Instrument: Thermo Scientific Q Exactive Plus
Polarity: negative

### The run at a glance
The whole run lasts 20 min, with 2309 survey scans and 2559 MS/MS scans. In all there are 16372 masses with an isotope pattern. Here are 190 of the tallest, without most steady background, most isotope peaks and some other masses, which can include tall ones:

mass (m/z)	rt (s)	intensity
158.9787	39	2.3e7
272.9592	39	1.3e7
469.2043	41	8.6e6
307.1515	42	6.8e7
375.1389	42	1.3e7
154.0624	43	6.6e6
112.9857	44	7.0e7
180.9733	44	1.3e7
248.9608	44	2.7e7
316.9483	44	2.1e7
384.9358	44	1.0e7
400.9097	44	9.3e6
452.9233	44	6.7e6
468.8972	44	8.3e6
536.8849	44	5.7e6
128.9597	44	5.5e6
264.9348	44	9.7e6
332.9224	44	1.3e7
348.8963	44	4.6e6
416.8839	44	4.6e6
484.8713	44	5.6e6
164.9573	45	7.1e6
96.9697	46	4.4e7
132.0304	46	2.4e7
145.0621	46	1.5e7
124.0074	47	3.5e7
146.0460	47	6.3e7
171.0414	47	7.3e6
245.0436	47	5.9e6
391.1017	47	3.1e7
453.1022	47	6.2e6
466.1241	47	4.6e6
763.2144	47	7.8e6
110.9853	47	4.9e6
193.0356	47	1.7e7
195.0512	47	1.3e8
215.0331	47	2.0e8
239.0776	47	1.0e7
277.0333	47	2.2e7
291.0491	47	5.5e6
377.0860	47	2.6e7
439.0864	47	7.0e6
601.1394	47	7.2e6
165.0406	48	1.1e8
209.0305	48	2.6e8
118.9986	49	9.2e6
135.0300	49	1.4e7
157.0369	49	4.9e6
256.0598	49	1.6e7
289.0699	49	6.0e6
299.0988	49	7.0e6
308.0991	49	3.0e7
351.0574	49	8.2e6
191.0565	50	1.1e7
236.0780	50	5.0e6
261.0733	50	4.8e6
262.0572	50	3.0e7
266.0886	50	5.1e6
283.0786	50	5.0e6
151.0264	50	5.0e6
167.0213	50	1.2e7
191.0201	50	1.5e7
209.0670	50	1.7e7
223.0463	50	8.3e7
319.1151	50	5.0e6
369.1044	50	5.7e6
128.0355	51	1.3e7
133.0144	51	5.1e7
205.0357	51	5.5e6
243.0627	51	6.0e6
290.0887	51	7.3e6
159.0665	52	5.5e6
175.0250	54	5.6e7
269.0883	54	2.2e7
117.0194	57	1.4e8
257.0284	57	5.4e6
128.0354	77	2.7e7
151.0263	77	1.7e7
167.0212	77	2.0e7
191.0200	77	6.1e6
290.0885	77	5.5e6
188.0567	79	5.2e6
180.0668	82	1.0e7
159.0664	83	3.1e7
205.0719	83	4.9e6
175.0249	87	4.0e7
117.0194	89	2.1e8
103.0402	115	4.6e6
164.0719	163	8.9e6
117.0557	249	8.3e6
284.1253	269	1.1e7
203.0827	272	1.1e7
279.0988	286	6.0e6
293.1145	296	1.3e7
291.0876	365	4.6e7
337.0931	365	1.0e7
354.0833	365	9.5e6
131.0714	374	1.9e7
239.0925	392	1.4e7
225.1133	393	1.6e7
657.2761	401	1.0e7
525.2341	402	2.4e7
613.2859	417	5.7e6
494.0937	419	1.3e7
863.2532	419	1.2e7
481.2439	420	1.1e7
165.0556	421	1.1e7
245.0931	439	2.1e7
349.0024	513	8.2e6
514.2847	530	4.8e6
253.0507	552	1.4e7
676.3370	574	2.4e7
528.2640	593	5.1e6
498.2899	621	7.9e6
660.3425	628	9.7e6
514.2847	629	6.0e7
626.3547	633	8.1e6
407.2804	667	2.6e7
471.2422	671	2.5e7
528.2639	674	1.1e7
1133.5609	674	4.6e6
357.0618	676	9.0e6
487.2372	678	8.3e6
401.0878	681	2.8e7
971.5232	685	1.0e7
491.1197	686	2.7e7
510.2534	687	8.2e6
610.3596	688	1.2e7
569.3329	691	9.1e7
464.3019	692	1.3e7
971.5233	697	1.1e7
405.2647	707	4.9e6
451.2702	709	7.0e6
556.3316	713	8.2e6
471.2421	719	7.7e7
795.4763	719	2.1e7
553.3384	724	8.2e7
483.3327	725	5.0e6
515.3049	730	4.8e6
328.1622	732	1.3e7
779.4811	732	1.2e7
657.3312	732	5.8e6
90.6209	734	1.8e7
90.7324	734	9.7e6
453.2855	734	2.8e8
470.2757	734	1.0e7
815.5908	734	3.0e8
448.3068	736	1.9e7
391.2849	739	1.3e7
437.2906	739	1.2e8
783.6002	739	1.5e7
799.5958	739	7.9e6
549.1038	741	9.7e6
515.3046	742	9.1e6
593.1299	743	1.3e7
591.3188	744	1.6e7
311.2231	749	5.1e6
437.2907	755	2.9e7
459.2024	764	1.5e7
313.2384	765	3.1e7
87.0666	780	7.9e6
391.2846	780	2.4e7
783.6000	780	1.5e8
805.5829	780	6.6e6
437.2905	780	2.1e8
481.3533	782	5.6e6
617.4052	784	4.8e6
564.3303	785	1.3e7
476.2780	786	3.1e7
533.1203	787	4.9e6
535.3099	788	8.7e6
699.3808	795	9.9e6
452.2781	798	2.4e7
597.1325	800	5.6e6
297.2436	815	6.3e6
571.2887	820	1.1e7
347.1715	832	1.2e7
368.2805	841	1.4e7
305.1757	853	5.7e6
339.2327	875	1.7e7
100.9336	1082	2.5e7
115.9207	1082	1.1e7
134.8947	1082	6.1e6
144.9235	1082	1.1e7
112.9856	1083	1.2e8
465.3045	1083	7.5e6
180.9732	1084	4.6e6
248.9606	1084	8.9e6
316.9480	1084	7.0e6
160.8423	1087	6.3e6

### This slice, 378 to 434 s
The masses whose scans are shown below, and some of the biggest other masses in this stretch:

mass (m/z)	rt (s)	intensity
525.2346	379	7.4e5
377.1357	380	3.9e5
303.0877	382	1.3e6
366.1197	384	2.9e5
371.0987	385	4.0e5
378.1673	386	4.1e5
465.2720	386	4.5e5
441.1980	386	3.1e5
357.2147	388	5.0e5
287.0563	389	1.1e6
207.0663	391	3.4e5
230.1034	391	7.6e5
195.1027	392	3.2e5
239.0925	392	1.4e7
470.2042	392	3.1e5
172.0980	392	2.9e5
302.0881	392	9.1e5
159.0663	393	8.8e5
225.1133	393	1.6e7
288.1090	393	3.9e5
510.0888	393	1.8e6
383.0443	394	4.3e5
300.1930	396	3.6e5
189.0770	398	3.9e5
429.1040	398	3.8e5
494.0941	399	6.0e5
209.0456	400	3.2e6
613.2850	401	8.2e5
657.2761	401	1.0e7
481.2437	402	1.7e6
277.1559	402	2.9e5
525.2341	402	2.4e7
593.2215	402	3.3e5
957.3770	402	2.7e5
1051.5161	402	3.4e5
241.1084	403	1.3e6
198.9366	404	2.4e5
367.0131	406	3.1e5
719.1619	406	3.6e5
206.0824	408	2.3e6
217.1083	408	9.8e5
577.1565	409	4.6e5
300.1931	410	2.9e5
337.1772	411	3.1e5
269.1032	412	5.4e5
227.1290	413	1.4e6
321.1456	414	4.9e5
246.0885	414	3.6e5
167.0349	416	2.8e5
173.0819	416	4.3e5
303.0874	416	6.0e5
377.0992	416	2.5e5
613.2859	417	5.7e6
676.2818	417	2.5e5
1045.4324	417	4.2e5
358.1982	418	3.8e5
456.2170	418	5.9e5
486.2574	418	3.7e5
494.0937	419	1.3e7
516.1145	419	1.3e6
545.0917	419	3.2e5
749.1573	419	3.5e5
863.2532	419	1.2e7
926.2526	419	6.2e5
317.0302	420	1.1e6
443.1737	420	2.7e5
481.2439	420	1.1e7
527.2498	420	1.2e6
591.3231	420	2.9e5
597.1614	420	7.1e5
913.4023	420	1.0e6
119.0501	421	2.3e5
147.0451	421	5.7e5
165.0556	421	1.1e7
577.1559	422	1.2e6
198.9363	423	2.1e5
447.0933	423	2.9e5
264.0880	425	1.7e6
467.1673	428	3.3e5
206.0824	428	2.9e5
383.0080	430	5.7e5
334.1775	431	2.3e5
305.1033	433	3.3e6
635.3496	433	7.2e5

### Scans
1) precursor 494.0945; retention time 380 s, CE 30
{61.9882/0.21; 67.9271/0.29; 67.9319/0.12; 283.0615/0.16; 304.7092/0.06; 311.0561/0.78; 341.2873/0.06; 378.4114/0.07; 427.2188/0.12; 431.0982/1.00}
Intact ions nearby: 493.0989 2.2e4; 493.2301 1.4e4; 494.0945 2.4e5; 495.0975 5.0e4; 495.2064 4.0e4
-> Candidate ion formulas, none certain: C21H20NO13- 0.93. Under C21H20NO13-: fragments: 311.0561 C17H11O6-, 283.0615 C16H11O5-. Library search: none.

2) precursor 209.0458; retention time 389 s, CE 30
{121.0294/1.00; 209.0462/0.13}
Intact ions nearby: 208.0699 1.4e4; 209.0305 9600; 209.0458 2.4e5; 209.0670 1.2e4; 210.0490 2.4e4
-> Tentatively 4-[(2-hydroxyethoxy)carbonyl]benzoic acid, O=C(O)c1ccc(C(=O)OCCO)cc1 or a related isomer (C10H10O5, [M-H]-). Confidence 0.51. Class: Benzene and substituted derivatives.
Chance of each structure for C10H10O5 [M-H]-: 4-[(2-hydroxyethoxy)carbonyl]benzoic acid, O=C(O)c1ccc(C(=O)OCCO)cc1: 46% | none of these: 54%
Assigned peaks: 209.0462 = C10H9O5- precursor | 121.0294 = C7H5O2-

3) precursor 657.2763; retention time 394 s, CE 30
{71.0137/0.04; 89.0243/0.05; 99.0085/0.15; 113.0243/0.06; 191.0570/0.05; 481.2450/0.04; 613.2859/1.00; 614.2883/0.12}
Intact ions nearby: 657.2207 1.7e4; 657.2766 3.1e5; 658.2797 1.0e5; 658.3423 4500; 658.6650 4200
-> C31H45O15-; most likely C31H46O15 as [M-H]-. No structure assigned. Confidence 0.97.
Assigned peaks: 613.2859 = C30H45O13- | 191.0570 = C7H11O6- | 113.0243 = C5H5O3- | 99.0085 = C4H3O3- | 89.0243 = C3H5O3-

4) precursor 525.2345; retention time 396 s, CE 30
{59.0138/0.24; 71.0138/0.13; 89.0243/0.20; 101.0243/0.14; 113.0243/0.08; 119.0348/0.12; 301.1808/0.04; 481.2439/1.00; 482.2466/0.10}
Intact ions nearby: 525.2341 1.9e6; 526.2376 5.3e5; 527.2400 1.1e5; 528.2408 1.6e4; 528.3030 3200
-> C26H37O11-; most likely C26H38O11 as [M-H]-. No structure assigned. Confidence 0.99.
Chance of each structure for C26H38O11 [M-H]-: C=C1C2CCC3C4(C)CC(OC5OC(CO)C(O)C(O)C5O)CC(C(=O)O)(C(=O)O)C4CCC3(C2)C1O: 17% | none of these: 83%
Assigned peaks: 481.2439 = C25H37O9- | 301.1808 = C19H25O3- | 119.0348 = C4H7O4- | 113.0243 = C5H5O3- | 101.0243 = C4H5O3- | 89.0243 = C3H5O3- | 71.0138 = C3H3O2- | 59.0138 = C2H3O2-

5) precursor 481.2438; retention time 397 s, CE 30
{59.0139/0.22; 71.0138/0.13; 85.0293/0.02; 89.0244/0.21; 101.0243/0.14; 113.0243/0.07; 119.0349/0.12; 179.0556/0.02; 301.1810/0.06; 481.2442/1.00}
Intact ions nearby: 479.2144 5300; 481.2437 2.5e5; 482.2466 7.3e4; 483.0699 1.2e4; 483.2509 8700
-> Comes out with scan 4, which has this ion among its fragments, so it may be a piece broken off in the ion source. From this scan alone: C25H37O9-; most likely C25H38O9 as [M-H]-. No structure assigned. Confidence 0.94.
Chance of each structure for C25H38O9 [M-H]-: 2-Glucopyranosylatractyligenin, C=C1C2CCC3C4(C)CC(OC5OC(CO)C(O)C(O)C5O)CC(C(=O)O)C4CCC3(C2)C1O: 11% | Fraxinuacidoside, CC1=CC(C2=C(C)CCC(OC3OC(CO)C(O)C(O)C3O)C2(C)C)C(C=C(C)C(=O)O)OC1: 11% | none of these: 78%
Assigned peaks: 481.2442 = C25H37O9- precursor | 301.1810 = C19H25O3- | 179.0556 = C6H11O6- | 119.0349 = C4H7O4- | 113.0243 = C5H5O3- | 101.0243 = C4H5O3- | 89.0244 = C3H5O3- | 85.0293 = C4H5O2- | 71.0138 = C3H3O2- | 59.0139 = C2H3O2-

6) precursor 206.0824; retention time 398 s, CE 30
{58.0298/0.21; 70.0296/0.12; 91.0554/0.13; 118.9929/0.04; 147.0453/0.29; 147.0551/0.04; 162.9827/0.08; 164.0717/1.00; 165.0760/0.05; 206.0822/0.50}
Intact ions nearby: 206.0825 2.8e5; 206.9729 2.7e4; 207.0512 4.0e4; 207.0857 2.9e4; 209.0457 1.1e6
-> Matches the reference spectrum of N-acetylphenylalanine. Formula C11H13NO3, ion [M-H]-, structure CC(=O)NC(Cc1ccccc1)C(=O)O.
Assigned peaks: 206.0822 = C11H12NO3- precursor | 164.0717 = C9H10NO2- | 147.0453 = C9H7O2- | 91.0554 = C7H7- | 70.0296 = C3H4NO- | 58.0298 = C2H4NO-

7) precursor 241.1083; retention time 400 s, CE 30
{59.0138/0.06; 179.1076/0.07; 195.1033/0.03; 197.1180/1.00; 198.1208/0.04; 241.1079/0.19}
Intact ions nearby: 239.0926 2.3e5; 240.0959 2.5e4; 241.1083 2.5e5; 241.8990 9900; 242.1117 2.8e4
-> The ion is C12H17O5-. Confidence 1.00.
Assigned peaks: 241.1079 = C12H17O5- precursor | 197.1180 = C11H17O3- | 179.1076 = C11H15O2- | 59.0138 = C2H3O2-

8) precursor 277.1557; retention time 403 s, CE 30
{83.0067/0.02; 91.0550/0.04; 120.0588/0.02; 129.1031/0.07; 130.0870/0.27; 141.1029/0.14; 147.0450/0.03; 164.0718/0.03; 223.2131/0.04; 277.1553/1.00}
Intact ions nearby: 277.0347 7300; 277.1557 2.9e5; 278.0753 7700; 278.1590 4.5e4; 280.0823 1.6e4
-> Tentatively H-Phe-Leu-OH, CC(C)CC(NC(=O)C(N)Cc1ccccc1)C(=O)O or a related isomer (C15H22N2O3, [M-H]-). Confidence 0.64. Class: Carboxylic acids and derivatives.
Chance of each structure for C15H22N2O3 [M-H]-: H-Phe-Leu-OH, CC(C)CC(NC(=O)C(N)Cc1ccccc1)C(=O)O: 13% | Phenylalanylisoleucine, CCC(C)C(NC(=O)C(N)Cc1ccccc1)C(=O)O: 12% | none of these: 75%
Assigned peaks: 277.1553 = C15H21N2O3- precursor | 164.0718 = C9H10NO2- | 147.0450 = C9H7O2- | 141.1029 = C7H13N2O- | 130.0870 = C6H12NO2- | 129.1031 = C6H13N2O- | 91.0550 = C7H7-

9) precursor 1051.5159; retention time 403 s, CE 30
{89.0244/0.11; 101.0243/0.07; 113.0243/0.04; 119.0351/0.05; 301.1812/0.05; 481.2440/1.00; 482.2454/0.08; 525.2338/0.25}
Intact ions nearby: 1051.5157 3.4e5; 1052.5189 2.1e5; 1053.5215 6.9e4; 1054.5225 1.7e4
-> Formula: undetermined. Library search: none.

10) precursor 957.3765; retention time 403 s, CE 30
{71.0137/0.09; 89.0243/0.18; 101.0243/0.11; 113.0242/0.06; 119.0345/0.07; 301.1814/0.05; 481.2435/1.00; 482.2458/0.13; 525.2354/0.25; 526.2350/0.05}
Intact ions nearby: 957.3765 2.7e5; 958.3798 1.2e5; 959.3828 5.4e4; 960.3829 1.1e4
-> Formula: undetermined. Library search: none.

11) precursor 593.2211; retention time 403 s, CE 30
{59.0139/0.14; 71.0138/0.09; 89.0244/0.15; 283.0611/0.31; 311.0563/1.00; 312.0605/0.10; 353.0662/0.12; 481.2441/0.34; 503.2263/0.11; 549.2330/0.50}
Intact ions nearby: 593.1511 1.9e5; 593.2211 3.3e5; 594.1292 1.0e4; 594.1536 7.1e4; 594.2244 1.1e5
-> Elutes with scan 4, and together they fit one molecule, C26H38O11, as [M-H]- there and [M-H+HCOONa]- here. Without that clue: Formula: undetermined. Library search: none.

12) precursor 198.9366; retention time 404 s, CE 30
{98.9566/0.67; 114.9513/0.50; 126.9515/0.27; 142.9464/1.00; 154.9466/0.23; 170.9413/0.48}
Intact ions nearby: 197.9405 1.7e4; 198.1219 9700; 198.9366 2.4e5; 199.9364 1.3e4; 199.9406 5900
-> Likely inorganic or metal-containing ion. Confidence 0.80.

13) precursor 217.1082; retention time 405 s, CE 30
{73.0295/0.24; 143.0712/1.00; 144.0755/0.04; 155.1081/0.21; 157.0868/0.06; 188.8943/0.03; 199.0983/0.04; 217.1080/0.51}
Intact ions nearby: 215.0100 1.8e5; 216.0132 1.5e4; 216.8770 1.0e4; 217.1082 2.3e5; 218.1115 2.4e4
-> The ion is C10H17O5-. Confidence 1.00.
Assigned peaks: 217.1080 = C10H17O5- precursor | 199.0983 = C10H15O4- | 157.0868 = C8H13O3- | 155.1081 = C9H15O2- | 143.0712 = C7H11O3- | 73.0295 = C3H5O2-

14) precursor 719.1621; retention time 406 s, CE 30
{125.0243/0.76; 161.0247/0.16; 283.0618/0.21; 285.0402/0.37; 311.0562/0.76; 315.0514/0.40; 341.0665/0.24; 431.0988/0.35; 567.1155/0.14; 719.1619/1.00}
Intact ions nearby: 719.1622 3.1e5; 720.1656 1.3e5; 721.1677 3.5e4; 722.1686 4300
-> C36H31O16-; most likely C36H32O16 as [M-H]-. No structure assigned. Confidence 0.87.
Assigned peaks: 719.1619 = C36H31O16- precursor | 567.1155 = C28H23O13- | 431.0988 = C21H19O10- | 341.0665 = C18H13O7- | 315.0514 = C16H11O7- | 311.0562 = C17H11O6- | 285.0402 = C15H9O6- | 283.0618 = C16H11O5- | 161.0247 = C9H5O3- | 125.0243 = C6H5O3-

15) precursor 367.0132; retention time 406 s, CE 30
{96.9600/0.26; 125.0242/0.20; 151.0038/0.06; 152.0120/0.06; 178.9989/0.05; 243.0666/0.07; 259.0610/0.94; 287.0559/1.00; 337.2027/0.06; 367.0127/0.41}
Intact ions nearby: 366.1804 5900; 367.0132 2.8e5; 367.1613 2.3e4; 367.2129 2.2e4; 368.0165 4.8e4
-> C15H11O9S-; most likely C15H12O9S as [M-H]-. No structure assigned. Confidence 0.99.
Assigned peaks: 367.0127 = C15H11O9S- precursor | 287.0559 = C15H11O6- | 259.0610 = C14H11O5- | 243.0666 = C14H11O4- | 125.0242 = C6H5O3- | 96.9600 = HO4S-

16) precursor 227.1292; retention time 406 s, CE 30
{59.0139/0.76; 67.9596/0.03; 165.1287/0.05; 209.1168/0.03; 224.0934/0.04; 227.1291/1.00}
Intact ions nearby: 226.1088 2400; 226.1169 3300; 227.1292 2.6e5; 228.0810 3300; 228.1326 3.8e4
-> C12H19O4-; most likely C12H20O4 as [M-H]-. No structure assigned. Confidence 0.99.
Chance of each structure for C12H20O4 [M-H]-: Crocusatin H, CC1=C(C(O)CC(=O)O)C(C)(C)CC(O)C1: 11% | 11-hydroxy-9,10-dihydrojasmonic acid, CC(O)CCCC1C(=O)CCC1CC(=O)O: 9% | 12-hydroxy-9,10-dihydrojasmonic acid, O=C(O)CC1CCC(=O)C1CCCCCO: 6% | none of these: 74%
Assigned peaks: 227.1291 = C12H19O4- precursor | 165.1287 = C11H17O- | 59.0139 = C2H3O2-

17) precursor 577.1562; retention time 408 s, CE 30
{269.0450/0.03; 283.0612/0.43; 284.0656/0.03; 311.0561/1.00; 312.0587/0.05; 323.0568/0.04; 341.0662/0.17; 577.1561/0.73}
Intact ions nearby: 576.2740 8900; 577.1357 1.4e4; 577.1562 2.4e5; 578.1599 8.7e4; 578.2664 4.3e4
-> C27H29O14-; most likely C27H30O14 as [M-H]-. No structure assigned. Confidence 0.99.
Assigned peaks: 577.1561 = C27H29O14- precursor | 341.0662 = C18H13O7- | 311.0561 = C17H11O6- | 283.0612 = C16H11O5-

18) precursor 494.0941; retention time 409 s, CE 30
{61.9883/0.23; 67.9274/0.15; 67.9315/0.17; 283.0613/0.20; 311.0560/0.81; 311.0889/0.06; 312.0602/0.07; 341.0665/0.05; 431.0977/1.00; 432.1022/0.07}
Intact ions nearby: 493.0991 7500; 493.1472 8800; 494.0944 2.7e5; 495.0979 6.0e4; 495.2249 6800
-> Tentative composition C21H20NO13-.

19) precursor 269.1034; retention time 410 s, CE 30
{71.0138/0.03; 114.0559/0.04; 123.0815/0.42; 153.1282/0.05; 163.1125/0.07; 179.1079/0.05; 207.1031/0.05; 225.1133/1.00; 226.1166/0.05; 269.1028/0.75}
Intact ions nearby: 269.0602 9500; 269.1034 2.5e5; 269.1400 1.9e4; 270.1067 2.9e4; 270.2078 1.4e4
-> C13H17O6-; most likely C13H18O6 as [M-H]-. No structure assigned. Confidence 0.98.
Assigned peaks: 269.1028 = C13H17O6- precursor | 225.1133 = C12H17O4- | 207.1031 = C12H15O3- | 179.1079 = C11H15O2- | 163.1125 = C11H15O- | 153.1282 = C10H17O- | 123.0815 = C8H11O-

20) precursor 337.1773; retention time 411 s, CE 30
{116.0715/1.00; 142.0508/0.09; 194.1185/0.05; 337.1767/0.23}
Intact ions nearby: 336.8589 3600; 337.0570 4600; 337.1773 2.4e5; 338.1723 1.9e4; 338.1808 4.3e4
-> Tentative composition C17H25N2O5-. Confidence 0.65.
Assigned peaks: 337.1767 = C17H25N2O5- precursor | 194.1185 = C11H16NO2- | 142.0508 = C6H8NO3- | 116.0715 = C5H10NO2-

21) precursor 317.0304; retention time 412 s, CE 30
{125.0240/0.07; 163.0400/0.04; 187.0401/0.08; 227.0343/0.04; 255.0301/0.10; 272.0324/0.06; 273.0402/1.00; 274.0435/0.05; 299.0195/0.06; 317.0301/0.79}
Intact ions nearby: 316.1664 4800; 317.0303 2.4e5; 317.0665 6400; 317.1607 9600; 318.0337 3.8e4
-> The ion is C15H9O8-. Confidence 1.00.
Assigned peaks: 317.0301 = C15H9O8- precursor | 273.0402 = C14H9O6- | 187.0401 = C11H7O3-

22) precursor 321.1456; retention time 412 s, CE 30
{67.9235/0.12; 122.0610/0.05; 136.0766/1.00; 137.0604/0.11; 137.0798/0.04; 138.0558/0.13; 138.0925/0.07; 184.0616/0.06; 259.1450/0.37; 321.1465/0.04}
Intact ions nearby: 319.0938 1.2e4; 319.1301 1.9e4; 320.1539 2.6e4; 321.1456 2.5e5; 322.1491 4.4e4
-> C16H21N2O5-; most likely C16H22N2O5 as [M-H]-. No structure assigned. Confidence 0.87.
Assigned peaks: 321.1465 = C16H21N2O5- precursor | 259.1450 = C15H19N2O2- | 184.0616 = C8H10NO4- | 138.0925 = C8H12NO- | 138.0558 = C7H8NO2- | 137.0604 = C8H9O2- | 136.0766 = C8H10NO- | 122.0610 = C7H8NO-

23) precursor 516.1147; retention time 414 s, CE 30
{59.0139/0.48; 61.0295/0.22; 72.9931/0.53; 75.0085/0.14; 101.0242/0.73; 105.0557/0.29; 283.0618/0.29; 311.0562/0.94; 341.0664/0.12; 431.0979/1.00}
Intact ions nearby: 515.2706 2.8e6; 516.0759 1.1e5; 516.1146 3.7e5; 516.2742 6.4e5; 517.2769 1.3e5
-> Candidate ion formulas, none certain: C24H22NO12- 0.82. Top candidate: [M-H]- of C24H23NO12. Under C24H22NO12-: assigned ions: 431.0979 C21H19O10-, 341.0664 C18H13O7-, 311.0562 C17H11O6-, 283.0618 C16H11O5-, 105.0557 C4H9O3-, 101.0242 C4H5O3-, 75.0085 C2H3O3-, 72.9931 C2HO3-, 61.0295 C2H5O2-, 59.0139 C2H3O2-. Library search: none. The spectrum may be mixed.

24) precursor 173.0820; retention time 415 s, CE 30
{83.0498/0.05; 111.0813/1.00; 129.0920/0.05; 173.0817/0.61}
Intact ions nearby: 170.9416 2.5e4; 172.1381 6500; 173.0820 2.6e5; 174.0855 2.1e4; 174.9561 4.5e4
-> C8H14O4, seen as [M-H]-. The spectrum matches Suberic acid, OC(=O)CCCCCCC(=O)O (MSI level 2).
Assigned peaks: 173.0817 = C8H13O4- precursor | 129.0920 = C7H13O2- | 111.0813 = C7H11O- | 83.0498 = C5H7O-

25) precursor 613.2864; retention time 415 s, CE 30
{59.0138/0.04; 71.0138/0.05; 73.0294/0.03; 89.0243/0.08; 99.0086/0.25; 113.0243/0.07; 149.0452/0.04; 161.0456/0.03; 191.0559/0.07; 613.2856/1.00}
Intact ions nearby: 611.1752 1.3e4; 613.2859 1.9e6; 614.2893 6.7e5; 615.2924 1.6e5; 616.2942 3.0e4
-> The ion is C30H45O13-. Confidence 1.00.
Assigned peaks: 613.2856 = C30H45O13- precursor | 191.0559 = C7H11O6- | 161.0456 = C6H9O5- | 149.0452 = C5H9O5- | 113.0243 = C5H5O3- | 99.0086 = C4H3O3- | 89.0243 = C3H5O3- | 73.0294 = C3H5O2- | 71.0138 = C3H3O2- | 59.0138 = C2H3O2-

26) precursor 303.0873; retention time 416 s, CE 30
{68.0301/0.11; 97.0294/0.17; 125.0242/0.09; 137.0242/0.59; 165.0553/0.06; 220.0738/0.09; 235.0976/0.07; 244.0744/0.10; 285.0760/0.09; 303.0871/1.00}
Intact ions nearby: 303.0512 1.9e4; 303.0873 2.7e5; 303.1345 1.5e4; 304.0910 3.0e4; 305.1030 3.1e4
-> Tentatively Symplocosidin, COc1cc(C2Oc3cc(O)cc(O)c3CC2O)ccc1O or a related isomer (C16H16O6, [M-H]-). Confidence 0.51.
Chance of each structure for C16H16O6 [M-H]-: Symplocosidin, COc1cc(C2Oc3cc(O)cc(O)c3CC2O)ccc1O: 11% | 4'-O-Methylcatechin, COc1ccc(C2Oc3cc(O)cc(O)c3CC2O)cc1O: 11% | none of these: 78%
Assigned peaks: 303.0871 = C16H15O6- precursor | 285.0760 = C16H13O5- | 244.0744 = C14H12O4-• | 220.0738 = C12H12O4-• | 165.0553 = C9H9O3- | 137.0242 = C7H5O3- | 125.0242 = C6H5O3- | 97.0294 = C5H5O2-

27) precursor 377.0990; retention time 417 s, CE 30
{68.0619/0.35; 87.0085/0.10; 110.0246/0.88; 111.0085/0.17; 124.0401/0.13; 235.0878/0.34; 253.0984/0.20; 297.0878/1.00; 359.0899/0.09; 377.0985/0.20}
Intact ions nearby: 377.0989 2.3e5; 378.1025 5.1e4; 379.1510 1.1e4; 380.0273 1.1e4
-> Likely metal adduct ion. Confidence 0.52.

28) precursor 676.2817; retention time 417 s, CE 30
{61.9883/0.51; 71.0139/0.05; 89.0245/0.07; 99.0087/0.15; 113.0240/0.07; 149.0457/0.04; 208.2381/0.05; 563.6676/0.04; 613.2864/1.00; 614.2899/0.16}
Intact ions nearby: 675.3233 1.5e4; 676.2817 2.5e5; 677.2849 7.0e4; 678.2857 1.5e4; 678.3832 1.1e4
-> Candidate ion formulas, none certain: C34H48NO9P2- 0.49. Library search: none.

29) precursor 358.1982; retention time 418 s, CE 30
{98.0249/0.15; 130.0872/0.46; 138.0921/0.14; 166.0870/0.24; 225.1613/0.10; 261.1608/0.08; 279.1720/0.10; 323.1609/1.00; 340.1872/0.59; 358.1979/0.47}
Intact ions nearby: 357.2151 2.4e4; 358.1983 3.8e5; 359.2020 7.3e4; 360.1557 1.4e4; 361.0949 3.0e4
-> Tentatively Asp-Ile-Leu, CCC(C)C(NC(=O)C(N)CC(=O)O)C(=O)NC(CC(C)C)C(=O)O or a related isomer (C16H29N3O6, [M-H]-). Confidence 0.51. Class: Polypeptides.
Chance of each structure for C16H29N3O6 [M-H]-: Asp-Ile-Leu, CCC(C)C(NC(=O)C(N)CC(=O)O)C(=O)NC(CC(C)C)C(=O)O: 9% | Asp-Ile-Ile, CCC(C)C(NC(=O)C(NC(=O)C(N)CC(=O)O)C(C)CC)C(=O)O: 6% | Asp-Leu-Ile, CCC(C)C(NC(=O)C(CC(C)C)NC(=O)C(N)CC(=O)O)C(=O)O: 6% | none of these: 79%
Assigned peaks: 358.1979 = C16H28N3O6- precursor | 340.1872 = C16H26N3O5- | 323.1609 = C16H23N2O5- | 279.1720 = C15H23N2O3- | 261.1608 = C15H21N2O2- | 225.1613 = C12H21N2O2- | 166.0870 = C9H12NO2- | 138.0921 = C8H12NO- | 130.0872 = C6H12NO2- | 98.0249 = C4H4NO2-

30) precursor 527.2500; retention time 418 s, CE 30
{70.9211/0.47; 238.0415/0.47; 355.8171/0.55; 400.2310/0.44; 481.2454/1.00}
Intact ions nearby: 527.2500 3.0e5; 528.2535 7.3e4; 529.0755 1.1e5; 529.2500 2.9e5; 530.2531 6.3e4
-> Tentative composition C26H39O11-. Confidence 0.81.
Assigned peaks: 481.2454 = C25H37O9-

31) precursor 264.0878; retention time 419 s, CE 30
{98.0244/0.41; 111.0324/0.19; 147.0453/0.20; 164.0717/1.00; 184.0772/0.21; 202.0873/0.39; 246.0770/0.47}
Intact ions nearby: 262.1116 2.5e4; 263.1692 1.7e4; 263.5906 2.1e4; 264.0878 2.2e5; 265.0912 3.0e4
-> Tentatively N-succinyl-phenylalanine, O=C(O)CCC(=O)NC(Cc1ccccc1)C(=O)O (C13H15NO5, [M-H]-). Confidence 0.69.
Chance of each structure for C13H15NO5 [M-H]-: N-succinyl-phenylalanine, O=C(O)CCC(=O)NC(Cc1ccccc1)C(=O)O: 69% | none of these: 31%
Assigned peaks: 246.0770 = C13H12NO4- | 202.0873 = C12H12NO2- | 184.0772 = C12H10NO- | 164.0717 = C9H10NO2- | 147.0453 = C9H7O2- | 111.0324 = C5H5NO2-• | 98.0244 = C4H4NO2-

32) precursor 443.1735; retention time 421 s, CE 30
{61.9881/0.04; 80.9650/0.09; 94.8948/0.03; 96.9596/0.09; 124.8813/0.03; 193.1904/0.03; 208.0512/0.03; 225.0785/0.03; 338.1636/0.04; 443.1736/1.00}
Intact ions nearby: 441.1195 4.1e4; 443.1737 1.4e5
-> The ion is C21H31O8S-. This scan alone may not settle the call.

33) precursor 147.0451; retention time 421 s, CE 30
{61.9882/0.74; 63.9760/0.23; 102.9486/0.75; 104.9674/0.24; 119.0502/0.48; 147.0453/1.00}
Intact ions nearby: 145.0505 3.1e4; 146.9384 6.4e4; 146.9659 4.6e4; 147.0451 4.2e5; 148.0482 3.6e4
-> The ion is C9H7O2-. Much of the strong signal is not assigned to this ion.

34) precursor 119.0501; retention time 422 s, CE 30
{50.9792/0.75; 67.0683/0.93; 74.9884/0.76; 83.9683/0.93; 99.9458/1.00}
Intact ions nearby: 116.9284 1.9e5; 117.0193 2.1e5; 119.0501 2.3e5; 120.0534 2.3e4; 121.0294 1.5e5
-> Comes out with scan 33, whose fragments include this mass, so it may be a piece broken off in the ion source. Going by this scan only: Tentative composition C8H7O-. This scan alone may not settle the call. Much of the strong signal is not assigned to this ion.

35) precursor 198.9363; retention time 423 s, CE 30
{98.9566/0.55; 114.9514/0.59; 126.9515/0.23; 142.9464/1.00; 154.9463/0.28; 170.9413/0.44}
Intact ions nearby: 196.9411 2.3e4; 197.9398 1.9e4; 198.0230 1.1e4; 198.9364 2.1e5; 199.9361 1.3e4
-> Likely inorganic or metal-containing ion. Confidence 0.80.

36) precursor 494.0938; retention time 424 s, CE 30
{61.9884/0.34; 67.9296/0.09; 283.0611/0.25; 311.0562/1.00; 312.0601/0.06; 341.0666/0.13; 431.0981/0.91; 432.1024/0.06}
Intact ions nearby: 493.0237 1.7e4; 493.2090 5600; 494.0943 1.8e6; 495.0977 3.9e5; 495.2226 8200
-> Tentative composition C21H20NO13-. Confidence 0.69.
Assigned peaks: 341.0666 = C18H13O7- | 311.0562 = C17H11O6- | 283.0611 = C16H11O5-

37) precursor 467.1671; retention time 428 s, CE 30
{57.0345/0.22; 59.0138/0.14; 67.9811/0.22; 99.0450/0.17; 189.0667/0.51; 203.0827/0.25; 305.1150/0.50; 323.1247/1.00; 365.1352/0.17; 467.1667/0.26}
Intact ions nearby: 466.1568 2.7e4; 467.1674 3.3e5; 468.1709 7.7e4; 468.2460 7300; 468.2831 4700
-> Candidate ion formulas, none certain: C21H27N2O10- 0.48. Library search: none.

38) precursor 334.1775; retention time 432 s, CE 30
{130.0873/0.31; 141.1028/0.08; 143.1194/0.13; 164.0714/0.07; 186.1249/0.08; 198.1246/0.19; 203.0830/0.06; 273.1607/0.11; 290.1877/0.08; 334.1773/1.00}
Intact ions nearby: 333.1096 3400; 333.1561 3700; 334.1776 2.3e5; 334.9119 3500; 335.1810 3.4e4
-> Tentatively Phe-Gly-Ile, CCC(C)C(NC(=O)CNC(=O)C(N)Cc1ccccc1)C(=O)O or a related isomer (C17H25N3O4, [M-H]-). Confidence 0.54. Class: Polypeptides.
Assigned peaks: 334.1773 = C17H24N3O4- precursor | 290.1877 = C16H24N3O2- | 273.1607 = C16H21N2O2- | 203.0830 = C11H11N2O2- | 198.1246 = C9H16N3O2- | 186.1249 = C8H16N3O2- | 164.0714 = C9H10NO2- | 143.1194 = C7H15N2O- | 141.1028 = C7H13N2O- | 130.0873 = C6H12NO2-

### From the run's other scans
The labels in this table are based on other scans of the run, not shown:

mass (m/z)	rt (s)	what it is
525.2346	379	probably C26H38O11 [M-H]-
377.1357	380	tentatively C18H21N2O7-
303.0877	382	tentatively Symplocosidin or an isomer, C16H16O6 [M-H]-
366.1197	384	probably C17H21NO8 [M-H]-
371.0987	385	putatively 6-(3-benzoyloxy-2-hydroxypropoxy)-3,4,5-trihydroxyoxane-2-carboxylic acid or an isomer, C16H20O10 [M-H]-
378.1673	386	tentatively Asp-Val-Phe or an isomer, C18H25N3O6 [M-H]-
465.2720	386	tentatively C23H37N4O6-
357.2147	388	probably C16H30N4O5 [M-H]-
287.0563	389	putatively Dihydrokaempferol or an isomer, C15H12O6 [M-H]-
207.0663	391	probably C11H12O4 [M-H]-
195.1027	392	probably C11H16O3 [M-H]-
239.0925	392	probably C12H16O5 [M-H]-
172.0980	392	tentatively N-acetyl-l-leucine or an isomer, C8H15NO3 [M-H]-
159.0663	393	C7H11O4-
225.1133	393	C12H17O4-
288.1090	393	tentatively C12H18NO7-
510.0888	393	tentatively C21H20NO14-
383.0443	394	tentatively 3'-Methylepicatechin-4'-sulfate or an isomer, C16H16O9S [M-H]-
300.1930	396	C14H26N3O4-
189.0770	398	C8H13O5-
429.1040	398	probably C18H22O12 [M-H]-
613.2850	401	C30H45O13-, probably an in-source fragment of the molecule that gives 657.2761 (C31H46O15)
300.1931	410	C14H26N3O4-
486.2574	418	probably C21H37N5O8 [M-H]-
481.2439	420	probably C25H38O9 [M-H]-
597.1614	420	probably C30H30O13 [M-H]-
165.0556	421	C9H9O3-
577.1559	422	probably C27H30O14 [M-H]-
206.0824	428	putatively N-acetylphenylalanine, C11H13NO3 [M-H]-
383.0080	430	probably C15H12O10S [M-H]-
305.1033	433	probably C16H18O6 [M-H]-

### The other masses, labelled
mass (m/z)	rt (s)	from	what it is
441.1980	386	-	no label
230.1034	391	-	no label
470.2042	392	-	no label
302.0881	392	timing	probably [M+NO3]- of the molecule that gives 239.0925 (C12H16O5)
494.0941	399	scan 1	no label
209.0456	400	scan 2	tentatively 4-[(2-hydroxyethoxy)carbonyl]benzoic acid or an isomer, C10H10O5 [M-H]-, usually a lab contaminant
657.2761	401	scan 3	probably C31H46O15 [M-H]-
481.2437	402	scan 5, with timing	C25H37O9-, probably an in-source fragment of the molecule that gives 525.2341 (C26H38O11)
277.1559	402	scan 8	tentatively H-Phe-Leu-OH or an isomer, C15H22N2O3 [M-H]-
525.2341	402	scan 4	probably C26H38O11 [M-H]-
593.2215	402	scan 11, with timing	probably [M-H+HCOONa]- of the molecule that gives 525.2341 (C26H38O11)
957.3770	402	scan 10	no label
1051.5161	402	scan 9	no label
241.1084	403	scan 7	C12H17O5-
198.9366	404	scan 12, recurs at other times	probably an inorganic or metal-containing ion (perhaps background, or a peak's tail)
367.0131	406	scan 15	probably C15H12O9S [M-H]-
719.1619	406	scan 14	probably C36H32O16 [M-H]-
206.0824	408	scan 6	putatively N-acetylphenylalanine, C11H13NO3 [M-H]-
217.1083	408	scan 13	C10H17O5-
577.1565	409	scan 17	probably C27H30O14 [M-H]-
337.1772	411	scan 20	tentatively C17H25N2O5-
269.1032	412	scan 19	probably C13H18O6 [M-H]-
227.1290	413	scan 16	probably C12H20O4 [M-H]-
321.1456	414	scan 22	probably C16H22N2O5 [M-H]-
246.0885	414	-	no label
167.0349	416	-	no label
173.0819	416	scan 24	putatively Suberic acid, C8H14O4 [M-H]-
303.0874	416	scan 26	tentatively Symplocosidin or an isomer, C16H16O6 [M-H]-
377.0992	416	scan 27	probably a metal adduct ion
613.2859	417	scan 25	C30H45O13-
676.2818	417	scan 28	no label
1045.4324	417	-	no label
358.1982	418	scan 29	tentatively Asp-Ile-Leu or an isomer, C16H29N3O6 [M-H]-
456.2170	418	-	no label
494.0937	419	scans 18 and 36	tentatively C21H20NO13-
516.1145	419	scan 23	no label
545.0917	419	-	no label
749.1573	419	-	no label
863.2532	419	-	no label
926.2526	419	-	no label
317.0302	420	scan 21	C15H9O8-
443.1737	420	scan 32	probably C21H31O8S-
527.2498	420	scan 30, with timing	probably [M+HCOO]- of the molecule that gives 481.2439 (C25H38O9)
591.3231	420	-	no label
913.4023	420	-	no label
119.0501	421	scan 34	tentatively C8H7O- (the spectrum may be mixed)
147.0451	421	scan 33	probably C9H7O2- (the spectrum may be mixed)
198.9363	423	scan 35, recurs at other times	probably an inorganic or metal-containing ion (perhaps background, or a peak's tail)
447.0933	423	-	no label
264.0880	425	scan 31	tentatively N-succinyl-phenylalanine, C13H15NO5 [M-H]-
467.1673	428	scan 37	no label
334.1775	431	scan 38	tentatively Phe-Gly-Ile or an isomer, C17H25N3O4 [M-H]-
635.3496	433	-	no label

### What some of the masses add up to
- At 392 s, 2 masses probably come from one molecule, C12H16O5: 239.0925 [M-H]- and 302.0881 [M+NO3]-.
- At 401 s, 2 masses probably come from one molecule, C31H46O15: 657.2761 [M-H]- and 613.2850 fragment.
- At 402 s, 3 masses probably come from one molecule, C26H38O11: 525.2341 [M-H]-, 593.2215 [M-H+HCOONa]- and 481.2437 fragment.
- At 420 s, 2 masses probably come from one molecule, C25H38O9: 481.2439 [M-H]- and 527.2498 [M+HCOO]-.